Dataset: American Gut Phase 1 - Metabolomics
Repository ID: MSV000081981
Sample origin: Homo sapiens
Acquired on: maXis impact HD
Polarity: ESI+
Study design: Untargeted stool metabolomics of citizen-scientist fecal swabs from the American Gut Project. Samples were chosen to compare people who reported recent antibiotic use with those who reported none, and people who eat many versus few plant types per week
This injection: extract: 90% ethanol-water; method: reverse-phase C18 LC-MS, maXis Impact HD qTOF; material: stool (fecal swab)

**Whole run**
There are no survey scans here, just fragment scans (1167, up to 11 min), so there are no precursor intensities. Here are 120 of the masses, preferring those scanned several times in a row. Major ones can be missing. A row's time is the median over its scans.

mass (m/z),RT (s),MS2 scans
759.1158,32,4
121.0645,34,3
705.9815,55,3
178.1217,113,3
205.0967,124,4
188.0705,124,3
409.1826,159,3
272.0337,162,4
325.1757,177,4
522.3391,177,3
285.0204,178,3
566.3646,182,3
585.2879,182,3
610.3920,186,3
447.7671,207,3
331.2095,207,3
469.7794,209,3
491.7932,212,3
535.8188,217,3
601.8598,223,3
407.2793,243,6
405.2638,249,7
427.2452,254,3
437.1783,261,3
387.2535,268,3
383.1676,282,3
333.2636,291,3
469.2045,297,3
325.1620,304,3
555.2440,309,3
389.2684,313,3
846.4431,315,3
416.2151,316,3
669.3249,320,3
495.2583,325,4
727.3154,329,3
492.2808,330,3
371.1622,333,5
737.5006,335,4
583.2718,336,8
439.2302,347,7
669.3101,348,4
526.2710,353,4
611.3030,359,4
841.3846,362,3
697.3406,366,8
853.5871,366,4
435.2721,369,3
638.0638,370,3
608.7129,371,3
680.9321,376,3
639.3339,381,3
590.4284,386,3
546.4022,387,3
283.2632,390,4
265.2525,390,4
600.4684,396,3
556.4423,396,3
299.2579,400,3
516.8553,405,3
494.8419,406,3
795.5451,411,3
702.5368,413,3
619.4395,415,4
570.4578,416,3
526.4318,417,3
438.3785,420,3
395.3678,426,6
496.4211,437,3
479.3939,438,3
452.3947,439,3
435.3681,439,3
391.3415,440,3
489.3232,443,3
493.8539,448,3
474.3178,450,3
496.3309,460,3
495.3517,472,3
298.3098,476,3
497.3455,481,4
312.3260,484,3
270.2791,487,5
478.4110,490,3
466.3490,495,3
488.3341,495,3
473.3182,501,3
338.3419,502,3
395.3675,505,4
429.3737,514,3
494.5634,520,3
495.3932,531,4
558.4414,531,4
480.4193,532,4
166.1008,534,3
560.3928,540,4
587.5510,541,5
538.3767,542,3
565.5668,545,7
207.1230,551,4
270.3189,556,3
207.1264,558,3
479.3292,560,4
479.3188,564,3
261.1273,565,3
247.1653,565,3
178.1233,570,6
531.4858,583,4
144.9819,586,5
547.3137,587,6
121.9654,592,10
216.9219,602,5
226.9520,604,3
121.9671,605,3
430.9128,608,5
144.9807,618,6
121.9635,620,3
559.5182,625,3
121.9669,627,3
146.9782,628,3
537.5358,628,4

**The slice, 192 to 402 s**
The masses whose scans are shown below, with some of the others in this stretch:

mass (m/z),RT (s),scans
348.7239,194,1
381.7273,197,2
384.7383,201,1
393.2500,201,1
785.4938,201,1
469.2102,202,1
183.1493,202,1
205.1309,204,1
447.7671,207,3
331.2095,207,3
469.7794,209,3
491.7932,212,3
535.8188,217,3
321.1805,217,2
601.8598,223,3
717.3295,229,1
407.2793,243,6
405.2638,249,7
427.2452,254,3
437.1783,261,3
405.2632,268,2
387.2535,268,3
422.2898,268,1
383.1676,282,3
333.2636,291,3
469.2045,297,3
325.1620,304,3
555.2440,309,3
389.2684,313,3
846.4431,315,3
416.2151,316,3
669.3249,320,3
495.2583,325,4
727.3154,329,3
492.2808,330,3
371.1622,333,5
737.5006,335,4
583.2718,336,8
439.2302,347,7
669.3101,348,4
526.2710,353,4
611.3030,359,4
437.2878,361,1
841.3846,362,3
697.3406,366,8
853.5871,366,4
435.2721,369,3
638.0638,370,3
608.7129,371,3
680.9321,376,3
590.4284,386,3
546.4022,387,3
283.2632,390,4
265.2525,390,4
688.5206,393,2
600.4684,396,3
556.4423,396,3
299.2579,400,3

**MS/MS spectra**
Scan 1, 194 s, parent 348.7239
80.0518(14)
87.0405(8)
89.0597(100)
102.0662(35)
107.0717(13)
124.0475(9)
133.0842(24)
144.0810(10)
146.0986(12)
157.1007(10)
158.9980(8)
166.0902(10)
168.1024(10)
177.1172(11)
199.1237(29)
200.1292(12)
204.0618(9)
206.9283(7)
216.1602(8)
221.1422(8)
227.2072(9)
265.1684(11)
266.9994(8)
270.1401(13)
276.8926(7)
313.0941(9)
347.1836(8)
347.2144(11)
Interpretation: By mass alone: 144.0810 C10H10N+, 89.0597 C4H9O2+. Commonly read as 89.0597 (polyethylene glycol unit), though other structures fit.

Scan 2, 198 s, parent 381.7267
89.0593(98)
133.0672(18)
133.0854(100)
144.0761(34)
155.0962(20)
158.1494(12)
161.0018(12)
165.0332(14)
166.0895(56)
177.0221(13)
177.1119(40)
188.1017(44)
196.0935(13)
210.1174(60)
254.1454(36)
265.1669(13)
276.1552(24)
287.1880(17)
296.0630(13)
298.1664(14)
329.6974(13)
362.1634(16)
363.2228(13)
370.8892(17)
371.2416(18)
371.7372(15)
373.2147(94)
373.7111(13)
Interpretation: By mass alone: 144.0761 C5H10N3O2+, 89.0593 C4H9O2+. Commonly read as 89.0593 (polyethylene glycol unit), though other structures fit.

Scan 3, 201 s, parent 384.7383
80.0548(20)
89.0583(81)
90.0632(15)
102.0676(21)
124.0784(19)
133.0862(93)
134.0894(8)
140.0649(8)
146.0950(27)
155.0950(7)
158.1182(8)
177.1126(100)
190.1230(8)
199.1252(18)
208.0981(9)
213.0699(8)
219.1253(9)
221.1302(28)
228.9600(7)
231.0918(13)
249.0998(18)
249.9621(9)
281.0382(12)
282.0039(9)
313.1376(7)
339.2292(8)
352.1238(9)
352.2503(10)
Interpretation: By mass alone: 158.1182 C8H16NO2+, 133.0862 C6H13O3+. Commonly read as 133.0862 (polyethylene glycol unit), though other structures fit.

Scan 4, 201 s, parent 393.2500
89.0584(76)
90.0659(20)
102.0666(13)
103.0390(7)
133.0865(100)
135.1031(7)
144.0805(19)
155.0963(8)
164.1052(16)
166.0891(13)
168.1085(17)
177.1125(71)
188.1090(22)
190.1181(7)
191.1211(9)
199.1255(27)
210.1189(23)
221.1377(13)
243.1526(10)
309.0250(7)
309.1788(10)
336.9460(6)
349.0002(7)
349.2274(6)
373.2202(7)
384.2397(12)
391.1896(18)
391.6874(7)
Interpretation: By mass alone: 144.0805 C10H10N+, 133.0865 C6H13O3+, 103.0390 C4H7O3+. Commonly read as 133.0865 (polyethylene glycol unit), though other structures fit. Candidate ion formulas, none certain: C20H33N4O4+, score 0.08.

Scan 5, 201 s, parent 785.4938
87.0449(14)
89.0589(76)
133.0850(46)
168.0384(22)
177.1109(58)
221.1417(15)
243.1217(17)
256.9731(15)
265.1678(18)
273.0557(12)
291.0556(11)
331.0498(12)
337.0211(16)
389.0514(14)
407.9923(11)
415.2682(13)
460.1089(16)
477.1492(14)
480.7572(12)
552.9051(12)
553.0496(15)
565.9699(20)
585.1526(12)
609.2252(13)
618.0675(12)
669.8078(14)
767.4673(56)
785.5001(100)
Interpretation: By mass alone: 89.0589 C4H9O2+, 87.0449 C4H7O2+. Commonly read as 89.0589 (polyethylene glycol unit), though other structures fit.

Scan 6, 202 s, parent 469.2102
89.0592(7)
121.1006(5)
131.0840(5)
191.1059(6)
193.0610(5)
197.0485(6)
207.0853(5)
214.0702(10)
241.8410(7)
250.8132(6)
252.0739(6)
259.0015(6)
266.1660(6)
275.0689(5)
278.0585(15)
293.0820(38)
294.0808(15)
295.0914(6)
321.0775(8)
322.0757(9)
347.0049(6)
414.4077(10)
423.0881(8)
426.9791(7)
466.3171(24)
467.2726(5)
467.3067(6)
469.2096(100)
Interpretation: By mass alone: 121.1006 C9H13+, 89.0592 C4H9O2+. Commonly read as 89.0592 (polyethylene glycol unit), though other structures fit.

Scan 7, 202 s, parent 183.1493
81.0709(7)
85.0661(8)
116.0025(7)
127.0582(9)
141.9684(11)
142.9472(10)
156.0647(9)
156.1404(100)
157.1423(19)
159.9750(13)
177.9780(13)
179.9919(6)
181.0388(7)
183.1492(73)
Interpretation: The ion is C10H19N2O+. This scan alone may not settle the call. Some main peaks are unassigned, so the spectrum may be mixed.

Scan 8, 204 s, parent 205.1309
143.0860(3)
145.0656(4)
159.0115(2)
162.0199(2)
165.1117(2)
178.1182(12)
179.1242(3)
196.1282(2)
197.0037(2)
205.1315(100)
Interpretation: The ion is C10H18N2NaO+. This scan alone may not settle the call.

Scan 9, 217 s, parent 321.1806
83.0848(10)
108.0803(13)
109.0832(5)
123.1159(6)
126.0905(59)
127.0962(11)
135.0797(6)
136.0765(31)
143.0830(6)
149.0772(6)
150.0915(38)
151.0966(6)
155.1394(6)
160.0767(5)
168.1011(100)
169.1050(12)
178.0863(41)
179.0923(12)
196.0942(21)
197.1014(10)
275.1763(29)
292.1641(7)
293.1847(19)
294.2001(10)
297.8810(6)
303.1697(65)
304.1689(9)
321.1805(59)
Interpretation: C17H25N2O4+; most likely C17H24N2O4 as [M+H]+. No structure assigned.
Assigned peaks:
  83.0848 C6H11+
  108.0803 C7H10N+
  123.1159 C9H15+
  126.0905 C7H12NO+
  135.0797 C9H11O+
  150.0915 C9H12NO+
  168.1011 C9H14NO2+
  178.0863 C10H12NO2+
  275.1763 C16H23N2O2+ loss of CH2O2
  293.1847 C16H25N2O3+ loss of CO
  303.1697 C17H23N2O3+ loss of H2O
  321.1805 C17H25N2O4+ precursor

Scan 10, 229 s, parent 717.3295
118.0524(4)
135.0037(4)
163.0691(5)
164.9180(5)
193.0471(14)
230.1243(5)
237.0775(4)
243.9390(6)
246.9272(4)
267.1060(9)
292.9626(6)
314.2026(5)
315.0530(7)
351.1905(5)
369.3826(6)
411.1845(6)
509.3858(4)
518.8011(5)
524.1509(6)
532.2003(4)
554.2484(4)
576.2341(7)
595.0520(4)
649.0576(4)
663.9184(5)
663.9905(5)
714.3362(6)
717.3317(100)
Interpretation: Ion formula probably C32H54NaO16+. Another ion of the same compound would help confirm this.

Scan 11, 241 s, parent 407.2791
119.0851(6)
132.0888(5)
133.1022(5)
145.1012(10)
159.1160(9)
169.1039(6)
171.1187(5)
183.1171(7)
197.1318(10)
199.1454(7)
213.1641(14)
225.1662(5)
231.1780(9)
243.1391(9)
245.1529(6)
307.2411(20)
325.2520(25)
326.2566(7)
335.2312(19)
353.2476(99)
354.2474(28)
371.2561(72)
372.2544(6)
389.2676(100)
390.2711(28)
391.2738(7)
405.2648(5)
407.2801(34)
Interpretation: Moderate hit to 3-alpha-7-beta-12-keto, CC(CCC(=O)O)C1CCC2C3C(O)CC4CC(O)CCC4(C)C3CC(=O)C12C; C24H38O5 as [M+H]+. The formula is firmer than the structure. Alternative with the same formula: 7-Ketodeoxycholic acid (CC(CCC(=O)O)C1CCC2C3C(=O)CC4CC(O)CCC4(C)C3CC(O)C12C).
Assigned peaks:
  119.0851 C9H11+
  145.1012 C11H13+
  159.1160 C12H15+
  183.1171 C14H15+
  197.1318 C15H17+
  213.1641 C16H21+
  245.1529 C16H21O2+
  307.2411 C23H31+
  325.2520 C23H33O+
  353.2476 C24H33O2+ loss of 3 H2O
  371.2561 C24H35O3+ loss of 2 H2O
  389.2676 C24H37O4+ loss of H2O
  407.2801 C24H39O5+ precursor

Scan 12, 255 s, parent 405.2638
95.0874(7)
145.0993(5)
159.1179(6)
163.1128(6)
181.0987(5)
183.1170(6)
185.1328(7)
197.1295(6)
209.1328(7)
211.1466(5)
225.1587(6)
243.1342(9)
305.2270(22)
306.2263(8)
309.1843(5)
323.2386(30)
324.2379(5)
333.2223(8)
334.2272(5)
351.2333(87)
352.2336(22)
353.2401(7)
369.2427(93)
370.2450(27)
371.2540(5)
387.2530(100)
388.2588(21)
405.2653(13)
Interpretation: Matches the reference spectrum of 3a-7,12-diketo-cholanic-acid. Formula C24H36O5, ion [M+H]+, structure C(=O)(O)CCC(C)C1CCC2C3C(=O)CC4CC(O)CCC4(C)C3CC(=O)C12C. No standard was run, so an isomer is possible.
Assigned peaks:
  185.1328 C14H17+
  211.1466 C16H19+
  305.2270 C23H29+
  309.1843 C21H25O2+
  333.2223 C24H29O+
  351.2333 C24H31O2+ loss of 3 H2O
  369.2427 C24H33O3+ loss of 2 H2O
  387.2530 C24H35O4+ loss of H2O
  405.2653 C24H37O5+ precursor

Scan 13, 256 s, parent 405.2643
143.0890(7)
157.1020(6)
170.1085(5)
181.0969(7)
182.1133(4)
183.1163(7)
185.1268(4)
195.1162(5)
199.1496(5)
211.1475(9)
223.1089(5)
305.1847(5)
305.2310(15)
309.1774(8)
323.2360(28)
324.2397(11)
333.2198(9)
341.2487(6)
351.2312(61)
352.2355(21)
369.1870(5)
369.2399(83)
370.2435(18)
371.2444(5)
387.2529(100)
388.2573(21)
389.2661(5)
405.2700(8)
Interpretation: [M+H]+ of C24H36O5. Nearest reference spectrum 3a-7,12-diketo-cholanic-acid, CC(CCC(=O)O)C1CCC2C3C(=O)CC4CC(O)CCC4(C)C3CC(=O)C12C; the fit is partial, so an isomer is as likely. Compound class: Lipids and lipid-like molecules / Steroids and steroid derivatives.
Assigned peaks:
  195.1162 C15H15+
  211.1475 C16H19+
  305.2310 C16H33O5+
  323.2360 C23H31O+
  333.2198 C24H29O+
  341.2487 C23H33O2+ loss of CH2O2 + H2O
  351.2312 C24H31O2+ loss of 3 H2O
  369.2399 C24H33O3+ loss of 2 H2O
  387.2529 C24H35O4+ loss of H2O

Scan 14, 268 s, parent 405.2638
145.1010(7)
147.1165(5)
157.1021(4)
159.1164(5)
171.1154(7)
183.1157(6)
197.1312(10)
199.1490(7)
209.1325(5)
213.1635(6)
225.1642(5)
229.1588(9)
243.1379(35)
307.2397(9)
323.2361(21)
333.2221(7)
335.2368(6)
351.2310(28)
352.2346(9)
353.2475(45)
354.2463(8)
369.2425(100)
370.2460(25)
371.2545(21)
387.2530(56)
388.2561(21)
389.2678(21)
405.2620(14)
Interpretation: The ion is C24H37O5+.
Assigned peaks:
  145.1010 C11H13+
  147.1165 C11H15+
  159.1164 C12H15+
  183.1157 C14H15+
  197.1312 C15H17+
  209.1325 C16H17+
  213.1635 C16H21+
  225.1642 C17H21+
  229.1588 C16H21O+
  243.1379 C16H19O2+
  307.2397 C23H31+
  323.2361 C23H31O+
  333.2221 C24H29O+
  351.2310 C24H31O2+ loss of 3 H2O
  369.2425 C24H33O3+ loss of 2 H2O
  387.2530 C24H35O4+ loss of H2O
  405.2620 C24H37O5+ precursor

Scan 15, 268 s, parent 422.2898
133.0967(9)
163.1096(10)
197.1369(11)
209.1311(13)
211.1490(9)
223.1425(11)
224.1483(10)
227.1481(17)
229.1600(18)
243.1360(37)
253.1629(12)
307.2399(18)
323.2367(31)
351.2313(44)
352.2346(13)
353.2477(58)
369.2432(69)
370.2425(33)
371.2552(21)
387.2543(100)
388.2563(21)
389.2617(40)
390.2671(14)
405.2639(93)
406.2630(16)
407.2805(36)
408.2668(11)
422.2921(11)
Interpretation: Likely 3a-7,12-diketo-cholanic-acid, CC(CCC(=O)O)C1CCC2C3C(=O)CC4CC(O)CCC4(C)C3CC(=O)C12C or a close isomer (C24H36O5, [M+NH4]+).

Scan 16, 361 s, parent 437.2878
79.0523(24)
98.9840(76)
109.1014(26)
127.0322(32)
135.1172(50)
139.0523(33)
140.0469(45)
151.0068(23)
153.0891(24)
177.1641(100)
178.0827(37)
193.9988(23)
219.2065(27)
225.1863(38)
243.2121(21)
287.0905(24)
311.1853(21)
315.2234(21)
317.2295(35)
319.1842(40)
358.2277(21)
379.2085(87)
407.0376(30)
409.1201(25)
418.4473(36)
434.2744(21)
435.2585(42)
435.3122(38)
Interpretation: By mass alone: 135.1172 C10H15+, 109.1014 C8H13+.

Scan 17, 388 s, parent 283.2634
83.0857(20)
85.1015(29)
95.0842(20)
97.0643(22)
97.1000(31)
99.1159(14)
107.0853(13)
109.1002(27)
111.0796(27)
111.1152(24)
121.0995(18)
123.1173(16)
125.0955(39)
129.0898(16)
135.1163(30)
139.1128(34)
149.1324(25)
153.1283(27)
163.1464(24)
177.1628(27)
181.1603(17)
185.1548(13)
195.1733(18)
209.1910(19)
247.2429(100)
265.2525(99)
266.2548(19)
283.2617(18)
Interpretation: The ion is C18H35O2+.
Assigned peaks:
  83.0857 C6H11+
  85.1015 C6H13+
  97.0643 C6H9O+
  97.1000 C7H13+
  99.1159 C7H15+
  107.0853 C8H11+
  109.1002 C8H13+
  111.0796 C7H11O+
  123.1173 C9H15+
  125.0955 C8H13O+
  129.0898 C7H13O2+
  135.1163 C10H15+
  149.1324 C11H17+
  195.1733 C13H23O+ loss of C5H12O
  247.2429 C18H31+ loss of 2 H2O
  265.2525 C18H33O+ loss of H2O
  283.2617 C18H35O2+ precursor

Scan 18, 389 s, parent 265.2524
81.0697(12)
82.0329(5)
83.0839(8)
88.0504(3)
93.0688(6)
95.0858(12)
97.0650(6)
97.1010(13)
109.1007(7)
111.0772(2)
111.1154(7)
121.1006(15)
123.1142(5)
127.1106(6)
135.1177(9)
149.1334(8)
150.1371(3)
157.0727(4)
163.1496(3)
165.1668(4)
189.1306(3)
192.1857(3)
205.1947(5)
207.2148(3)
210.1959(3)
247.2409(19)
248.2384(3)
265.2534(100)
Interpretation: The ion is C18H33O+. Likely class: Fatty Acyls.
Assigned peaks:
  81.0697 C6H9+
  93.0688 C7H9+
  95.0858 C7H11+
  97.0650 C6H9O+
  97.1010 C7H13+
  109.1007 C8H13+
  121.1006 C9H13+
  127.1106 C8H15O+
  205.1947 C15H25+ loss of C3H8O
  247.2409 C18H31+ loss of H2O
  265.2534 C18H33O+ precursor

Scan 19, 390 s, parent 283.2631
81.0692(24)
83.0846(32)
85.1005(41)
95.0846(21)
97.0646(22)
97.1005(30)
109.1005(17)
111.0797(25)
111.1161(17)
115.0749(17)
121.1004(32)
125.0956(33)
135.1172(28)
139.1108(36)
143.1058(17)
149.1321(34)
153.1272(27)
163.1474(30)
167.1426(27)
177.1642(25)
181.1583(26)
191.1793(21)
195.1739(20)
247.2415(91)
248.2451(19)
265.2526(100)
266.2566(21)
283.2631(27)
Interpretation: The ion is C18H35O2+.
Assigned peaks:
  81.0692 C6H9+
  83.0846 C6H11+
  85.1005 C6H13+
  95.0846 C7H11+
  97.0646 C6H9O+
  97.1005 C7H13+
  109.1005 C8H13+
  111.0797 C7H11O+
  111.1161 C8H15+
  115.0749 C6H11O2+
  121.1004 C9H13+
  125.0956 C8H13O+
  135.1172 C10H15+
  139.1108 C9H15O+
  143.1058 C8H15O2+
  149.1321 C11H17+
  153.1272 C10H17O+
  167.1426 C11H19O+
  181.1583 C12H21O+
  195.1739 C13H23O+ loss of C5H12O
  247.2415 C18H31+ loss of 2 H2O
  265.2526 C18H33O+ loss of H2O
  283.2631 C18H35O2+ precursor

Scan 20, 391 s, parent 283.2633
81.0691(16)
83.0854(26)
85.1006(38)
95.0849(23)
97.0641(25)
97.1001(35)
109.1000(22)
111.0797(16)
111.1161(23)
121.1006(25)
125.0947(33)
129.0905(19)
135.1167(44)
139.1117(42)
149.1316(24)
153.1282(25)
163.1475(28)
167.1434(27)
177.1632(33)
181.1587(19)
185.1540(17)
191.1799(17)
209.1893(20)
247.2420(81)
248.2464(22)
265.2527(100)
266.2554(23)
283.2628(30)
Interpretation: The ion is C18H35O2+.
Assigned peaks:
  81.0691 C6H9+
  83.0854 C6H11+
  85.1006 C6H13+
  95.0849 C7H11+
  97.0641 C6H9O+
  97.1001 C7H13+
  109.1000 C8H13+
  111.0797 C7H11O+
  111.1161 C8H15+
  121.1006 C9H13+
  129.0905 C7H13O2+
  135.1167 C10H15+
  139.1117 C9H15O+
  149.1316 C11H17+
  167.1434 C11H19O+
  181.1587 C12H21O+
  185.1540 C11H21O2+ loss of C7H14
  209.1893 C14H25O+ loss of C4H10O
  247.2420 C18H31+ loss of 2 H2O
  265.2527 C18H33O+ loss of H2O
  283.2628 C18H35O2+ precursor

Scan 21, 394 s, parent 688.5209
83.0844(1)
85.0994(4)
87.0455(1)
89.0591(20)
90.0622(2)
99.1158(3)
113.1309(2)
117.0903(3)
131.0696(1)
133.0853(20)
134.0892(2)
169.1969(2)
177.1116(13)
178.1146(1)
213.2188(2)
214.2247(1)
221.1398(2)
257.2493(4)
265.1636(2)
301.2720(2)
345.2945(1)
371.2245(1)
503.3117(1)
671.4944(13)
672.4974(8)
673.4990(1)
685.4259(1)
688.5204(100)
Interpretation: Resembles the [M+NH4]+ spectrum of Polidocanol (CCCCCCCCCCCCOCCOCCOCCOCCOCCOCCOCCOCCOCCO, m/z 600.4681); the precursor differs by +C4H8O2. (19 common, 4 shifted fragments) Likely C34H70O12, observed as [M+NH4]+. The scaffold is a hypothesis.
Assigned peaks:
  83.0844 C6H11+
  89.0591 C4H9O2+
  99.1158 C7H15+
  117.0903 C6H13O2+
  131.0696 C6H11O3+
  133.0853 C6H13O3+
  177.1116 C8H17O4+
  265.1636 C12H25O6+
  301.2720 C18H37O3+
  671.4944 C34H71O12+ loss of NH3
  688.5204 C34H74NO12+ precursor

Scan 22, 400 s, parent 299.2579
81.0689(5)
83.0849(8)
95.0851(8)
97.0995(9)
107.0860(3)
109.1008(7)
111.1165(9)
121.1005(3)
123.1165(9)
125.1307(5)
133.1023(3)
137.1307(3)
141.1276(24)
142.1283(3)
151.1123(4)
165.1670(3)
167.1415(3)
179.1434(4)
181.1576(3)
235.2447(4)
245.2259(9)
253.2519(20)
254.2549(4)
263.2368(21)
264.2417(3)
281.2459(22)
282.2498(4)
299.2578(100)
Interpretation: The ion is C18H35O3+. Likely class: Fatty Acyls.
Assigned peaks:
  81.0689 C6H9+
  83.0849 C6H11+
  95.0851 C7H11+
  107.0860 C8H11+
  109.1008 C8H13+
  111.1165 C8H15+
  121.1005 C9H13+
  123.1165 C9H15+
  141.1276 C9H17O+
  151.1123 C10H15O+
  181.1576 C12H21O+
  245.2259 C18H29+ loss of 3 H2O
  253.2519 C17H33O+ loss of CH2O2
  263.2368 C18H31O+ loss of 2 H2O
  281.2459 C18H33O2+ loss of H2O
  299.2578 C18H35O3+ precursor

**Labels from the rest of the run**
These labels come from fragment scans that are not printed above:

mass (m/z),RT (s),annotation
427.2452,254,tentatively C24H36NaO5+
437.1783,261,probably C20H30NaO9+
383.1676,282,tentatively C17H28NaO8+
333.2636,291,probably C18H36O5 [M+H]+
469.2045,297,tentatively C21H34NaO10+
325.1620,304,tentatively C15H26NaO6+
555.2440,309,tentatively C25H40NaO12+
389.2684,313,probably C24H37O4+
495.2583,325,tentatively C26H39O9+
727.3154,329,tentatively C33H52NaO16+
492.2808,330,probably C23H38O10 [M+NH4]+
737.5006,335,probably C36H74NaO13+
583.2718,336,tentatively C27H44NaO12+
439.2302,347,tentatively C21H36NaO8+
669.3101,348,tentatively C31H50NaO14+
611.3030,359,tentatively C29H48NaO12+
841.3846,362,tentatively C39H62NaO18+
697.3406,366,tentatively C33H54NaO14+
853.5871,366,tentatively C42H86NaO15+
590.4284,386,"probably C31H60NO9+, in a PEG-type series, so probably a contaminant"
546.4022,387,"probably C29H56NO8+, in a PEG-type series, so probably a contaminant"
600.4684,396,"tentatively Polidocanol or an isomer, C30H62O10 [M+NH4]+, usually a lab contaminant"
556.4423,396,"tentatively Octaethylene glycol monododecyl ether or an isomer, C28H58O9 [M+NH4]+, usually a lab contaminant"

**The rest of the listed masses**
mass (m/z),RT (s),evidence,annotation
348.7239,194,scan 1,unlabelled
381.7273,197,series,"probably a PEG-type polymer or detergent, one of a series 44.026 Da apart in neutral mass"
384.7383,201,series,"probably a PEG-type polymer or detergent, one of a series 44.026 Da apart in neutral mass"
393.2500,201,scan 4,unlabelled
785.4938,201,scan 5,unlabelled
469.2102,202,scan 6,unlabelled
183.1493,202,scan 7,probably C10H19N2O+ (the spectrum may be mixed)
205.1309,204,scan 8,probably C10H18N2NaO+
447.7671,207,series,"probably a PEG-type polymer or detergent, one of a series 44.026 Da apart in neutral mass"
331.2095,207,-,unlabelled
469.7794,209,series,"probably a PEG-type polymer or detergent, one of a series 44.026 Da apart in neutral mass"
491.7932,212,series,"probably a PEG-type polymer or detergent, one of a series 44.026 Da apart in neutral mass"
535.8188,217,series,"probably a PEG-type polymer or detergent, one of a series 44.026 Da apart in neutral mass"
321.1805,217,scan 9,probably C17H24N2O4 [M+H]+
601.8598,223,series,"probably a PEG-type polymer or detergent, one of a series 44.026 Da apart in neutral mass"
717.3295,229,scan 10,tentatively C32H54NaO16+
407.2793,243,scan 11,"tentatively 3-alpha-7-beta-12-keto or an isomer, C24H38O5 [M+H]+"
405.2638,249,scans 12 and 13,"putatively 3a-7,12-diketo-cholanic-acid, C24H36O5 [M+H]+"
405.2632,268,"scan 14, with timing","probably [M+H]+ of the molecule that gives 422.2898 (likely 3a-7,12-diketo-cholanic-acid or an isomer)"
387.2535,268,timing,"probably [M+H-H2O]+ of the molecule that gives 422.2898 (likely 3a-7,12-diketo-cholanic-acid or an isomer)"
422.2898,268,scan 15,"likely 3a-7,12-diketo-cholanic-acid or an isomer, C24H36O5 [M+NH4]+"
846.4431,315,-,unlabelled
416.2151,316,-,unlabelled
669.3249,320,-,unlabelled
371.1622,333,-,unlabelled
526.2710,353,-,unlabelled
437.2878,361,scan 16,unlabelled
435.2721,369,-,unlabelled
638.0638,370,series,"probably a PEG-type polymer or detergent, one of a series 44.026 Da apart in neutral mass"
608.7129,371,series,"probably a PEG-type polymer or detergent, one of a series 44.026 Da apart in neutral mass"
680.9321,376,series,"probably a PEG-type polymer or detergent, one of a series 44.026 Da apart in neutral mass"
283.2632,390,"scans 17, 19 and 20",C18H35O2+
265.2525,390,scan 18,C18H33O+
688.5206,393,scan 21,"probably C34H70O12 [M+NH4]+, in a PEG-type series, so probably a contaminant"
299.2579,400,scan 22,C18H35O3+

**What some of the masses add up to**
- At 268 s, 3 masses probably come from one molecule, likely 3a-7,12-diketo-cholanic-acid or an isomer (C24H36O5): 422.2898 [M+NH4]+, 405.2632 [M+H]+ and 387.2535 [M+H-H2O]+.